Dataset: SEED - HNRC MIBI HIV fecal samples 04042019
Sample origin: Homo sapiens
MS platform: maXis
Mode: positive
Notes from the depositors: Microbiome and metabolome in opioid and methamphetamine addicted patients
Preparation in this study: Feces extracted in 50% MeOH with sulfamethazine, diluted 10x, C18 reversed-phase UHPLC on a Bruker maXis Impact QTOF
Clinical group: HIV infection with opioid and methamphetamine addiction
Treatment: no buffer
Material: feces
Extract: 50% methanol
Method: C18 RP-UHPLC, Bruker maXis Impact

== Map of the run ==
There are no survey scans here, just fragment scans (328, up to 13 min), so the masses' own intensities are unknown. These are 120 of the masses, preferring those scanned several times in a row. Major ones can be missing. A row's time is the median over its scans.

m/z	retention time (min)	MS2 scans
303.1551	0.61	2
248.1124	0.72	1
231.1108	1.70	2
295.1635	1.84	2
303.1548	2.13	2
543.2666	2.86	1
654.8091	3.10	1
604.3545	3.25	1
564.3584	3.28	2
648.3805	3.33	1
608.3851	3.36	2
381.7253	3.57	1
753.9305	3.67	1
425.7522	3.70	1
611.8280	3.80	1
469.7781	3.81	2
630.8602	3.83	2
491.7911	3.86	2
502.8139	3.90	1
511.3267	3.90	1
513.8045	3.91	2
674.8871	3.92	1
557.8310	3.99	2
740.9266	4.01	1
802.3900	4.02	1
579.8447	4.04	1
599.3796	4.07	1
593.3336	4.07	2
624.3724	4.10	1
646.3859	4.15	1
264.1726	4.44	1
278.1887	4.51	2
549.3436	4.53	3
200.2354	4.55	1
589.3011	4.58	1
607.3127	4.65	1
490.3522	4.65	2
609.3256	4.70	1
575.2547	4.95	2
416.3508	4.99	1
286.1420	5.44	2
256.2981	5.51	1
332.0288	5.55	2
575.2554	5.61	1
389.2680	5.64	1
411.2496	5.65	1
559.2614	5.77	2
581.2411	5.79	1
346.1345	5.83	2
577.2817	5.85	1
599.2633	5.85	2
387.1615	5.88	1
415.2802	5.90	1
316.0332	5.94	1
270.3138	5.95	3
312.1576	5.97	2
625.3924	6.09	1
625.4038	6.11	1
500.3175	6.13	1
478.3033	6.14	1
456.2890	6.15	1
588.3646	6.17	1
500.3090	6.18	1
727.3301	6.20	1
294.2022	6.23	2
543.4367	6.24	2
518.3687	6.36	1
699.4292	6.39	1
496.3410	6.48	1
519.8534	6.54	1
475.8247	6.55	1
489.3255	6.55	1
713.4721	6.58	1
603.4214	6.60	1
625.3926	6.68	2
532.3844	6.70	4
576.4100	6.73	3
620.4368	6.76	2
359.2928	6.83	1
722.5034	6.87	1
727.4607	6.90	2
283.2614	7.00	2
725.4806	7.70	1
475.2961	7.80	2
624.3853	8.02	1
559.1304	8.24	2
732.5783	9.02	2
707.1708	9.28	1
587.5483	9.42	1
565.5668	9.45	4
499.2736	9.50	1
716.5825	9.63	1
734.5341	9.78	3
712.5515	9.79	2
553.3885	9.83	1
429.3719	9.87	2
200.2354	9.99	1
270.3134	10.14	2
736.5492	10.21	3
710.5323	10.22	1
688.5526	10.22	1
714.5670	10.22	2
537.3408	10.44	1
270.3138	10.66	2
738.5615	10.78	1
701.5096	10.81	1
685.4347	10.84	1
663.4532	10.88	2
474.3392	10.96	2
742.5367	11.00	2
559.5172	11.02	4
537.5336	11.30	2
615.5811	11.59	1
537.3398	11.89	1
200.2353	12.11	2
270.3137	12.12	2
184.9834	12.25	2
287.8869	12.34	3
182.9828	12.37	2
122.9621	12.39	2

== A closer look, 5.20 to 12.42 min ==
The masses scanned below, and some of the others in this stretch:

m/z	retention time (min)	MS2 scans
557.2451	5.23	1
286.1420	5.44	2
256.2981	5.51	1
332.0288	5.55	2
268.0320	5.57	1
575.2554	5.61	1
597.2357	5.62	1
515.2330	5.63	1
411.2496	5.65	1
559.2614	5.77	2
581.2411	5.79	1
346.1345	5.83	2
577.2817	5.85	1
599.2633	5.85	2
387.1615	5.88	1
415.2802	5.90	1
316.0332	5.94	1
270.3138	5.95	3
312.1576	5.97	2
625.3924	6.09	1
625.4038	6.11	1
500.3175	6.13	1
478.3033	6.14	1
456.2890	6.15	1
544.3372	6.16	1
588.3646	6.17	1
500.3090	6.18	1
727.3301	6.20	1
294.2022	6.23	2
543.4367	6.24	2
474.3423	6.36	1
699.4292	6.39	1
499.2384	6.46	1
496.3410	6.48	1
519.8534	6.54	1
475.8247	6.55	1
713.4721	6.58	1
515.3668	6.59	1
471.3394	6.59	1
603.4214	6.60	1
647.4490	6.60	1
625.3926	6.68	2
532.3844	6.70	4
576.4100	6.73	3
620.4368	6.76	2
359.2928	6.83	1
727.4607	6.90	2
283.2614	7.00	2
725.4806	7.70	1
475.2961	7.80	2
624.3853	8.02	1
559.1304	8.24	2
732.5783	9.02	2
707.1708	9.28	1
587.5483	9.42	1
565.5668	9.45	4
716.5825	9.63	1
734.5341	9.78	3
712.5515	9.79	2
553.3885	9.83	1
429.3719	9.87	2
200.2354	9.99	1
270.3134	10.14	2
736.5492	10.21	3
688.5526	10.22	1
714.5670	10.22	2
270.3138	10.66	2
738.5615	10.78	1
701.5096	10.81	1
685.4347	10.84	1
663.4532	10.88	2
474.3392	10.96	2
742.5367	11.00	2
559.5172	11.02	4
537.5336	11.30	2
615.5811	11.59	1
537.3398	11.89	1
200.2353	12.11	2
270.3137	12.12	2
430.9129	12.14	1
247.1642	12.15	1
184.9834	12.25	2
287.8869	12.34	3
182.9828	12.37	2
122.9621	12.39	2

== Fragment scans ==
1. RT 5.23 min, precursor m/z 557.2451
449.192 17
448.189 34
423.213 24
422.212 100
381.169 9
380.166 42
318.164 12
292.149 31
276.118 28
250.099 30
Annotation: Tentatively O-Hydroxyatorvastatin lactone, CC(C)c1c(C(=O)Nc2ccccc2O)c(-c2ccccc2)c(-c2ccc(F)cc2)n1CCC1CC(O)CC(=O)O1 or a related isomer (C33H33FN2O5, [M+H]+). Class: Pyrroles.
Chance of each structure for C33H33FN2O5 [M+H]+:
O-Hydroxyatorvastatin lactone, CC(C)c1c(C(=O)Nc2ccccc2O)c(-c2ccccc2)c(-c2ccc(F)cc2)n1CCC1CC(O)CC(=O)O1, p=0.17
P-Hydroxyatorvastatin lactone, CC(C)c1c(C(=O)Nc2ccc(O)cc2)c(-c2ccccc2)c(-c2ccc(F)cc2)n1CCC1CC(O)CC(=O)O1, p=0.09
not listed, p=0.74
Peak assignments:
m/z 250.099 C17H13FN+
m/z 276.118 C15H18NO4+

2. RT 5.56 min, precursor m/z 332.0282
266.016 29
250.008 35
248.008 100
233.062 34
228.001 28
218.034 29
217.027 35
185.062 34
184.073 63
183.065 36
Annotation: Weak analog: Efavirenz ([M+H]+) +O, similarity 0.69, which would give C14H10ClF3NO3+.

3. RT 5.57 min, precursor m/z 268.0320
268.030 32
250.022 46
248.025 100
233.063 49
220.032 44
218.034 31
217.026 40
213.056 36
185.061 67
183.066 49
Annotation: Best ion formula, uncertain: C13H9ClF2NO+.
Peak assignments:
m/z 218.034 C12H9ClNO+ (loss of CF2)
m/z 248.025 C13H8ClFNO+ (loss of HF)
m/z 250.022 C13H7ClF2N+ (loss of H2O)
m/z 268.030 precursor

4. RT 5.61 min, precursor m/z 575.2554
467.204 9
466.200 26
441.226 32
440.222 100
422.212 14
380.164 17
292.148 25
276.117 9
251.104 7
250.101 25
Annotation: Tentatively ortho-Hydroxyatorvastatin, CC(C)c1c(C(=O)Nc2ccccc2O)c(-c2ccccc2)c(-c2ccc(F)cc2)n1CCC(O)CC(O)CC(=O)O (C33H35FN2O6, [M+H]+).
Chance of each structure for C33H35FN2O6 [M+H]+:
ortho-Hydroxyatorvastatin, CC(C)c1c(C(=O)Nc2ccccc2O)c(-c2ccccc2)c(-c2ccc(F)cc2)n1CCC(O)CC(O)CC(=O)O, p=0.57
para-Hydroxyatorvastatin, CC(C)c1c(C(=O)Nc2ccc(O)cc2)c(-c2ccccc2)c(-c2ccc(F)cc2)n1CCC(O)CC(O)CC(=O)O, p=0.33
CC(C)c1c(C(=O)Nc2cccc(O)c2)c(-c2ccccc2)c(-c2ccc(F)cc2)n1CCC(O)CC(O)CC(=O)O, p=0.06
not listed, p=0.04
Peak assignments:
m/z 250.101 C17H13FN+
m/z 276.117 C19H15FN+

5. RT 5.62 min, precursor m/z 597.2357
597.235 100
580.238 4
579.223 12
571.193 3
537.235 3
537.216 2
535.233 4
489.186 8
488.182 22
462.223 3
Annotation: Elutes with scan 4, and the two masses fit one molecule, C33H35FN2O6, as [M+H]+ there and [M+Na]+ here. Likely ortho-Hydroxyatorvastatin, CC(C)c1c(C(=O)Nc2ccccc2O)c(-c2ccccc2)c(-c2ccc(F)cc2)n1CCC(O)CC(O)CC(=O)O (C33H35FN2O6, [M+Na]+).
Chance of each structure for C33H35FN2O6 [M+Na]+:
ortho-Hydroxyatorvastatin, CC(C)c1c(C(=O)Nc2ccccc2O)c(-c2ccccc2)c(-c2ccc(F)cc2)n1CCC(O)CC(O)CC(=O)O, p=0.75
not listed, p=0.25
Peak assignments:
m/z 535.233 C32H33FN2NaO3+ (loss of CH2O3)
m/z 579.223 C33H33FN2NaO5+ (loss of H2O)
m/z 597.235 precursor

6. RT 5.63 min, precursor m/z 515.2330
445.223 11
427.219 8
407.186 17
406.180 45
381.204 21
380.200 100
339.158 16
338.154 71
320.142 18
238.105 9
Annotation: Likely formula C31H31FN2O4 ([M+H]+, ion C31H32FN2O4+).
Chance of each structure for C31H31FN2O4 [M+H]+:
CC(C)c1c(C(=O)Nc2ccc(O)cc2)c(-c2ccccc2)c(-c2ccc(F)cc2)n1CCCCC(=O)O (in silico), p=0.16
not listed, p=0.84
Peak assignments:
m/z 238.105 C12H16NO4+
m/z 338.154 C21H21FNO2+

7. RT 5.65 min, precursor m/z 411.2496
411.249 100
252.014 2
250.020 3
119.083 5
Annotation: Composition C24H36NaO4+; not identified further. This scan alone may not settle the call.

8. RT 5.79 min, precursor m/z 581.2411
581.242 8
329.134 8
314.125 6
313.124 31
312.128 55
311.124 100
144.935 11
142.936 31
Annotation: Likely formula C33H35FN2O5 ([M+Na]+, ion C33H35FN2NaO5+). This scan alone may not settle the call.

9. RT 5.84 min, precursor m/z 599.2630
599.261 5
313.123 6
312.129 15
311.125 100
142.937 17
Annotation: Best ion formula, uncertain: C34H37N4O6+. The selected precursor is its M+2 isotope peak.

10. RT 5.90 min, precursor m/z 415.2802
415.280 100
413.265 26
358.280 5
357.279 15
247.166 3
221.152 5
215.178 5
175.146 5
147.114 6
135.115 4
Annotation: Composition C24H40NaO4+; not identified further.

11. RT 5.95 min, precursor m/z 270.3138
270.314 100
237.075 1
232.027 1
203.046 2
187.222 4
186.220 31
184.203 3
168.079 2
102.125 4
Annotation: Composition C18H40N+; not identified further. This scan alone may not settle the call.
Peak assignments:
m/z 102.125 C6H16N+
m/z 184.203 C12H26N+ (loss of C6H14)
m/z 186.220 C12H28N+ (loss of C6H12)
m/z 270.314 precursor

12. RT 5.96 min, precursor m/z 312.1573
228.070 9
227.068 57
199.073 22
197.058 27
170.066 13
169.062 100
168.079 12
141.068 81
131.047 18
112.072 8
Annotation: Tentatively Piperettine, O=C(C=CC=CC=Cc1ccc2c(c1)OCO2)N1CCCCC1 (C19H21NO3, [M+H]+). Class: Benzodioxoles.
Chance of each structure for C19H21NO3 [M+H]+:
Piperettine, O=C(C=CC=CC=Cc1ccc2c(c1)OCO2)N1CCCCC1, p=0.70
not listed, p=0.30
Peak assignments:
m/z 131.047 C9H7O+
m/z 141.068 C11H9+
m/z 168.079 C12H10N+
m/z 169.062 C12H9O+
m/z 197.058 C13H9O2+
m/z 199.073 C13H11O2+
m/z 227.068 C14H11O3+ (loss of C5H11N)

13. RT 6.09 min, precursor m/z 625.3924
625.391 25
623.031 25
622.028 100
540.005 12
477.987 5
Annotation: Best ion formula, uncertain: C34H57O10+. The call may need more than this one scan. Some main peaks are unassigned, so the spectrum may be mixed.

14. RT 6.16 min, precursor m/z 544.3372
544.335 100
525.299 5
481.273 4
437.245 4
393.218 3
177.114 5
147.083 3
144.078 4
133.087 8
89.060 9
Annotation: Best ion formula, uncertain: C30H51KNO5+. Another ion of the same compound would help confirm this.

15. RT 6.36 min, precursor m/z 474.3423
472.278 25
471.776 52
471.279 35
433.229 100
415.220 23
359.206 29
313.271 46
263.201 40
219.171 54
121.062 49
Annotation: Composition C25H48NO7+; not identified further. This scan alone may not settle the call. Some main peaks are unassigned, so the spectrum may be mixed.

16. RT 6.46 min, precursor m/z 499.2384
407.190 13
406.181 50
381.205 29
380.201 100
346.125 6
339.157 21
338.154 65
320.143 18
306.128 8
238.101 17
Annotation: Tentatively CC(C)c1c(C(=O)Nc2ccccc2)c(-c2ccccc2)c(-c2ccc(F)cc2)n1CCCCC(=O)O (C31H31FN2O3, [M+H]+). Class: Pyrroles. This scan alone may not settle the call.
Chance of each structure for C31H31FN2O3 [M+H]+:
CC(C)c1c(C(=O)Nc2ccccc2)c(-c2ccccc2)c(-c2ccc(F)cc2)n1CCCCC(=O)O, p=0.69
not listed, p=0.31
Peak assignments:
m/z 238.101 C16H13FN+
m/z 306.128 C20H17FNO+
m/z 320.143 C21H19FNO+
m/z 338.154 C21H21FNO2+
m/z 380.201 C24H27FNO2+
m/z 407.190 C28H24FN2+ (loss of C3H8O3)

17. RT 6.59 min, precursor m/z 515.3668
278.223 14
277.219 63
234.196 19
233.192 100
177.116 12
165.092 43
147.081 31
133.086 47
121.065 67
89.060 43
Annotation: Best ion formula, uncertain: C27H51N2O7+. Another ion of the same compound would help confirm this.
Peak assignments:
m/z 121.065 C8H9O+

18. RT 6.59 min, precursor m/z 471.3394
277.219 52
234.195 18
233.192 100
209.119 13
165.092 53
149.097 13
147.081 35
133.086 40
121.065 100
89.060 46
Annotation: Best ion formula, uncertain: C30H47O4+. This scan alone may not settle the call.

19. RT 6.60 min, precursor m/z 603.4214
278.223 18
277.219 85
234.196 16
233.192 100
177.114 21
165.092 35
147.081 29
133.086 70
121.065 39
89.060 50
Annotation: Best ion formula, uncertain: C31H59N2O9+. Another ion of the same compound would help confirm this.

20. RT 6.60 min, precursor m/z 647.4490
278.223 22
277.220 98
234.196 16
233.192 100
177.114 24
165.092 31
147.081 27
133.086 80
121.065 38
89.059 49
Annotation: Low-mass fragments fit 89.059 C4H9O2+.

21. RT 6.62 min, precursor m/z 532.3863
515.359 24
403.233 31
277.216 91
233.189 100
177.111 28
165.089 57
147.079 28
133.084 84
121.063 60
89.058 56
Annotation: Tentatively CC(C)(C)CC(C)(C)c1ccc(OCCOCCOCCOCCOCCOCCOCCO)cc1 (C28H50O8, [M+NH4]+). This scan alone may not settle the call.
Chance of each structure for C28H50O8 [M+NH4]+:
CC(C)(C)CC(C)(C)c1ccc(OCCOCCOCCOCCOCCOCCOCCO)cc1, p=0.58
not listed, p=0.42
Peak assignments:
m/z 121.063 C8H9O+
m/z 147.079 C10H11O+
m/z 165.089 C10H13O2+
m/z 233.189 C16H25O+
m/z 277.216 C18H29O2+

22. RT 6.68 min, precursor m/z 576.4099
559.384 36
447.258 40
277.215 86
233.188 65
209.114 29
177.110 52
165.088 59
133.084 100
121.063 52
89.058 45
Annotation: Tentatively Anapoe-X-114, CC(C)(C)CC(C)(C)c1ccc(OCCOCCOCCOCCOCCOCCOCCOCCO)cc1 (C30H54O9, [M+NH4]+).
Chance of each structure for C30H54O9 [M+NH4]+:
Anapoe-X-114, CC(C)(C)CC(C)(C)c1ccc(OCCOCCOCCOCCOCCOCCOCCOCCO)cc1, p=0.58
not listed, p=0.42
Peak assignments:
m/z 89.058 C4H9O2+
m/z 121.063 C8H9O+
m/z 133.084 C6H13O3+
m/z 165.088 C10H13O2+
m/z 177.110 C8H17O4+
m/z 209.114 C12H17O3+
m/z 233.188 C16H25O+
m/z 277.215 C18H29O2+
m/z 447.258 C22H39O9+

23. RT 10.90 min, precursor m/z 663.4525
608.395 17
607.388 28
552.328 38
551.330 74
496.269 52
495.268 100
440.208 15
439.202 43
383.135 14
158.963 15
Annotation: Composition C42H64O4P+; not identified further. This scan alone may not settle the call.
Peak assignments:
m/z 383.135 C22H24O4P+
m/z 439.202 C26H32O4P+
m/z 607.388 C38H56O4P+ (loss of C4H8)

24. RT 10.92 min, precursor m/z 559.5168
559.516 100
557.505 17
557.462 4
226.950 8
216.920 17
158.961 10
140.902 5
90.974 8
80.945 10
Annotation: Likely inorganic or metal-containing ion.

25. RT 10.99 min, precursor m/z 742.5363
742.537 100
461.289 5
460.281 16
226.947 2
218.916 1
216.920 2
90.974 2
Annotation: Best ion formula, uncertain: C46H73NNaO5+. Another ion of the same compound would help confirm this.

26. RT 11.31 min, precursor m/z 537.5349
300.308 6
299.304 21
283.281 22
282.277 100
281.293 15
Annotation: Tentatively N-[2-(hexadecanoylamino)ethyl]hexadecanamide, CCCCCCCCCCCCCCCC(=O)NCCNC(=O)CCCCCCCCCCCCCCC or a related isomer (C34H68N2O2, [M+H]+). Class: Fatty Acyls.
Peak assignments:
m/z 281.293 C18H37N2+
m/z 282.277 C18H36NO+
m/z 299.304 C18H39N2O+

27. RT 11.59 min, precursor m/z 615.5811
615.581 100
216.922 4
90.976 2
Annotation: Likely inorganic or metal-containing ion. This scan alone may not settle the call.

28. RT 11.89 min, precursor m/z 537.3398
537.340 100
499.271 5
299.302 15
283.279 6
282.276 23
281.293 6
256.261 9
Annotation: Best ion formula, uncertain: C30H49O8+. This scan alone may not settle the call.

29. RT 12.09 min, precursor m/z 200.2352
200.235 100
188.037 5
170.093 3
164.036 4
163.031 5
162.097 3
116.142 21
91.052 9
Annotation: Composition C13H30N+; not identified further.

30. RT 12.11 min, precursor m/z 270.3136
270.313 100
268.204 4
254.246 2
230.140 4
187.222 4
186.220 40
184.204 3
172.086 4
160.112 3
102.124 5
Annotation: Composition C18H40N+; not identified further. This scan alone may not settle the call.
Peak assignments:
m/z 184.204 C12H26N+ (loss of C6H14)
m/z 186.220 C12H28N+ (loss of C6H12)
m/z 270.313 precursor

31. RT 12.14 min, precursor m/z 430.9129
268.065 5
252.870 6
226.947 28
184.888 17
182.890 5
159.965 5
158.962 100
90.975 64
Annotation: Likely salt cluster ion.

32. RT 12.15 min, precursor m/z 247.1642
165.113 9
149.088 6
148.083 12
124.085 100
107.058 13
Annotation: Best ion formula, uncertain: C12H19N6+.
Peak assignments:
m/z 107.058 C6H7N2+
m/z 124.085 C6H10N3+
m/z 165.113 C8H13N4+ (loss of C4H6N2)

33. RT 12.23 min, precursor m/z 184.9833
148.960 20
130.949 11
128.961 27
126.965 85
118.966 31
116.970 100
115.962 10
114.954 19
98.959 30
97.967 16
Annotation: Likely inorganic or metal-containing ion.

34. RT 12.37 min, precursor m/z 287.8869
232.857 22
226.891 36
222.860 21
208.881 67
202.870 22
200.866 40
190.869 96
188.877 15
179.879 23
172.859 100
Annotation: Likely inorganic or metal-containing ion.

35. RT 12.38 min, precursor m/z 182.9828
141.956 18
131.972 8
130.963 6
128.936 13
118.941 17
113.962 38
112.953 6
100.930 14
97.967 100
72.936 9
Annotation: Likely inorganic or metal-containing ion.

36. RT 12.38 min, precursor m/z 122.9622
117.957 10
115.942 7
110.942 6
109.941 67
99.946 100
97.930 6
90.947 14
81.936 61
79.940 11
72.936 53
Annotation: Likely inorganic or metal-containing ion.

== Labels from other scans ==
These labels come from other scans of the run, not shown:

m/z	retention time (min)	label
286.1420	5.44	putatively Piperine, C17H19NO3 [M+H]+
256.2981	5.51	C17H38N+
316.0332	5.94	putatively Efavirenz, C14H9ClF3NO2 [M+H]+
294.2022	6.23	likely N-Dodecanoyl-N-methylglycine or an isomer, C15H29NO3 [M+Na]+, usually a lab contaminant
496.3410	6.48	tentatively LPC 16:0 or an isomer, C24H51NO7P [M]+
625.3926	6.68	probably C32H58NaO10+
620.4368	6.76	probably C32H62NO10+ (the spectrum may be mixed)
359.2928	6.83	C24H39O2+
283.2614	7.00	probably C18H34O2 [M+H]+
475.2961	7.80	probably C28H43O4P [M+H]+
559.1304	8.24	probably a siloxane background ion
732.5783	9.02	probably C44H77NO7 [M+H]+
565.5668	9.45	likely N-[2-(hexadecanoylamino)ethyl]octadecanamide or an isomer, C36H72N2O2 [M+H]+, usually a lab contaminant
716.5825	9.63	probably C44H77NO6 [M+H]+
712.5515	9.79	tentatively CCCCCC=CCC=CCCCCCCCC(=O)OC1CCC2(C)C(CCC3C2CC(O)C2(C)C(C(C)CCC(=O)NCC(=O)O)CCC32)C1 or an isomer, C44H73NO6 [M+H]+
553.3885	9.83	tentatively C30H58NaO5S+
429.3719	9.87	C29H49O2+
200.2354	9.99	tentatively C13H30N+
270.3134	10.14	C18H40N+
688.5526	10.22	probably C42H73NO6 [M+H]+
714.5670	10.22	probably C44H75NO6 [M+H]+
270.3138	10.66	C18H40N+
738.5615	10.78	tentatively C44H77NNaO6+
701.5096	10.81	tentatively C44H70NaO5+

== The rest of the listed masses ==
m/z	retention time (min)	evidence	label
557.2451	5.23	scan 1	tentatively O-Hydroxyatorvastatin lactone or an isomer, C33H33FN2O5 [M+H]+
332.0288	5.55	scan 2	not assigned
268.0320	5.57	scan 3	tentatively C13H9ClF2NO+
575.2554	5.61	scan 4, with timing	probably [M+H]+ of the molecule that gives 597.2357 (likely ortho-Hydroxyatorvastatin)
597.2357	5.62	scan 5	likely ortho-Hydroxyatorvastatin, C33H35FN2O6 [M+Na]+
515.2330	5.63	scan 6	probably C31H31FN2O4 [M+H]+
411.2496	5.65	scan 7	probably C24H36NaO4+
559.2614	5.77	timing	probably [M+H]+ of the molecule that gives 581.2411 (C33H35FN2O5)
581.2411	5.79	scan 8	probably C33H35FN2O5 [M+Na]+
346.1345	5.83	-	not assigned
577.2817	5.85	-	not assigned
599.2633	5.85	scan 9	perhaps an isotope peak of C34H37N4O6+
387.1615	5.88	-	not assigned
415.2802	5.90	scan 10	probably C24H40NaO4+
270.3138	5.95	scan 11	probably C18H40N+
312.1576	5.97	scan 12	tentatively Piperettine, C19H21NO3 [M+H]+
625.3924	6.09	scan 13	tentatively C34H57O10+ (the spectrum may be mixed)
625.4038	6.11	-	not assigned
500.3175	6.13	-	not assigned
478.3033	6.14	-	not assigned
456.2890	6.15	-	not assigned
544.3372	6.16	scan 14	tentatively C30H51KNO5+, in a PEG-type series, so probably a contaminant
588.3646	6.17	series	likely an ethoxylated polymer, in a series 44.026 Da apart in neutral mass
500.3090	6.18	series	likely an ethoxylated polymer, in a series 44.026 Da apart in neutral mass
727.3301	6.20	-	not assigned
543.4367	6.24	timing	probably [2M+H]+ of the molecule that gives 294.2022 (likely N-Dodecanoyl-N-methylglycine or an isomer), usually a lab contaminant
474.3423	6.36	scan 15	probably C25H48NO7+ (the spectrum may be mixed)
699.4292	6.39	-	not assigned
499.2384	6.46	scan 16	tentatively CC(C)c1c(C(=O)Nc2ccccc2)c(-c2ccccc2)c(-c2ccc(F)cc2)n1CCCCC(=O)O, C31H31FN2O3 [M+H]+
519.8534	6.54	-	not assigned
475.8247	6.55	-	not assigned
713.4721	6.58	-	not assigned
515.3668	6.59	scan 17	tentatively C27H51N2O7+
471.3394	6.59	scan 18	tentatively C30H47O4+, in a PEG-type series, so probably a contaminant
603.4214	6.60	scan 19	tentatively C31H59N2O9+
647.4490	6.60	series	likely an ethoxylated polymer, in a series 44.026 Da apart in neutral mass
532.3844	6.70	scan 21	tentatively CC(C)(C)CC(C)(C)c1ccc(OCCOCCOCCOCCOCCOCCOCCO)cc1, C28H50O8 [M+NH4]+, usually a lab contaminant
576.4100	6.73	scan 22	tentatively Anapoe-X-114, C30H54O9 [M+NH4]+, usually a lab contaminant
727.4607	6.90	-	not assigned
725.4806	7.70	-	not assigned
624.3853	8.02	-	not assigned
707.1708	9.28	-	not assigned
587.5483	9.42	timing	probably [M+Na]+ of the molecule that gives 565.5668 (likely N-[2-(hexadecanoylamino)ethyl]octadecanamide or an isomer), usually a lab contaminant
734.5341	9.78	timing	probably [M+Na]+ of the molecule that gives 712.5515 (C44H73NO6)
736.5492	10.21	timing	probably [M+Na]+ of the molecule that gives 714.5670 (C44H75NO6)
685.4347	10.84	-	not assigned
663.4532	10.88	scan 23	probably C42H64O4P+
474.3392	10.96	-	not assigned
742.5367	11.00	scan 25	tentatively C46H73NNaO5+
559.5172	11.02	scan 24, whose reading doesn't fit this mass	not assigned
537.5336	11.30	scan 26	tentatively N-[2-(hexadecanoylamino)ethyl]hexadecanamide or an isomer, C34H68N2O2 [M+H]+, usually a lab contaminant
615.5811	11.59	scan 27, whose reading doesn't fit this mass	not assigned
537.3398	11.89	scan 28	tentatively C30H49O8+
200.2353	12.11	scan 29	probably C13H30N+
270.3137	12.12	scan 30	probably C18H40N+
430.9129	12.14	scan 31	probably a salt cluster ion
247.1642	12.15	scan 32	tentatively C12H19N6+
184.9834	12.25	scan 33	probably an inorganic or metal-containing ion
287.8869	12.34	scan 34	probably an inorganic or metal-containing ion
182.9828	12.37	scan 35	probably an inorganic or metal-containing ion
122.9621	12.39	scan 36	probably an inorganic or metal-containing ion

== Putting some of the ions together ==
- At 5.62 min, 2 masses probably come from one molecule, likely ortho-Hydroxyatorvastatin (C33H35FN2O6): 597.2357 [M+Na]+ and 575.2554 [M+H]+.
- At 5.79 min, 2 masses probably come from one molecule, C33H35FN2O5: 581.2411 [M+Na]+ and 559.2614 [M+H]+.
- At 6.23 min, 2 masses probably come from one molecule, likely N-Dodecanoyl-N-methylglycine or an isomer (C15H29NO3), usually a lab contaminant: 294.2022 [M+Na]+ and 543.4367 [2M+H]+.
- At 9.45 min, 2 masses probably come from one molecule, likely N-[2-(hexadecanoylamino)ethyl]octadecanamide or an isomer (C36H72N2O2), usually a lab contaminant: 565.5668 [M+H]+ and 587.5483 [M+Na]+.
- At 9.79 min, 2 masses probably come from one molecule, tentatively CCCCCC=CCC=CCCCCCCCC(=O)OC1CCC2(C)C(CCC3C2CC(O)C2(C)C(C(C)CCC(=O)NCC(=O)O)CCC32)C1 or an isomer (C44H73NO6): 712.5515 [M+H]+ and 734.5341 [M+Na]+.
- At 10.22 min, 2 masses probably come from one molecule, C44H75NO6: 714.5670 [M+H]+ and 736.5492 [M+Na]+.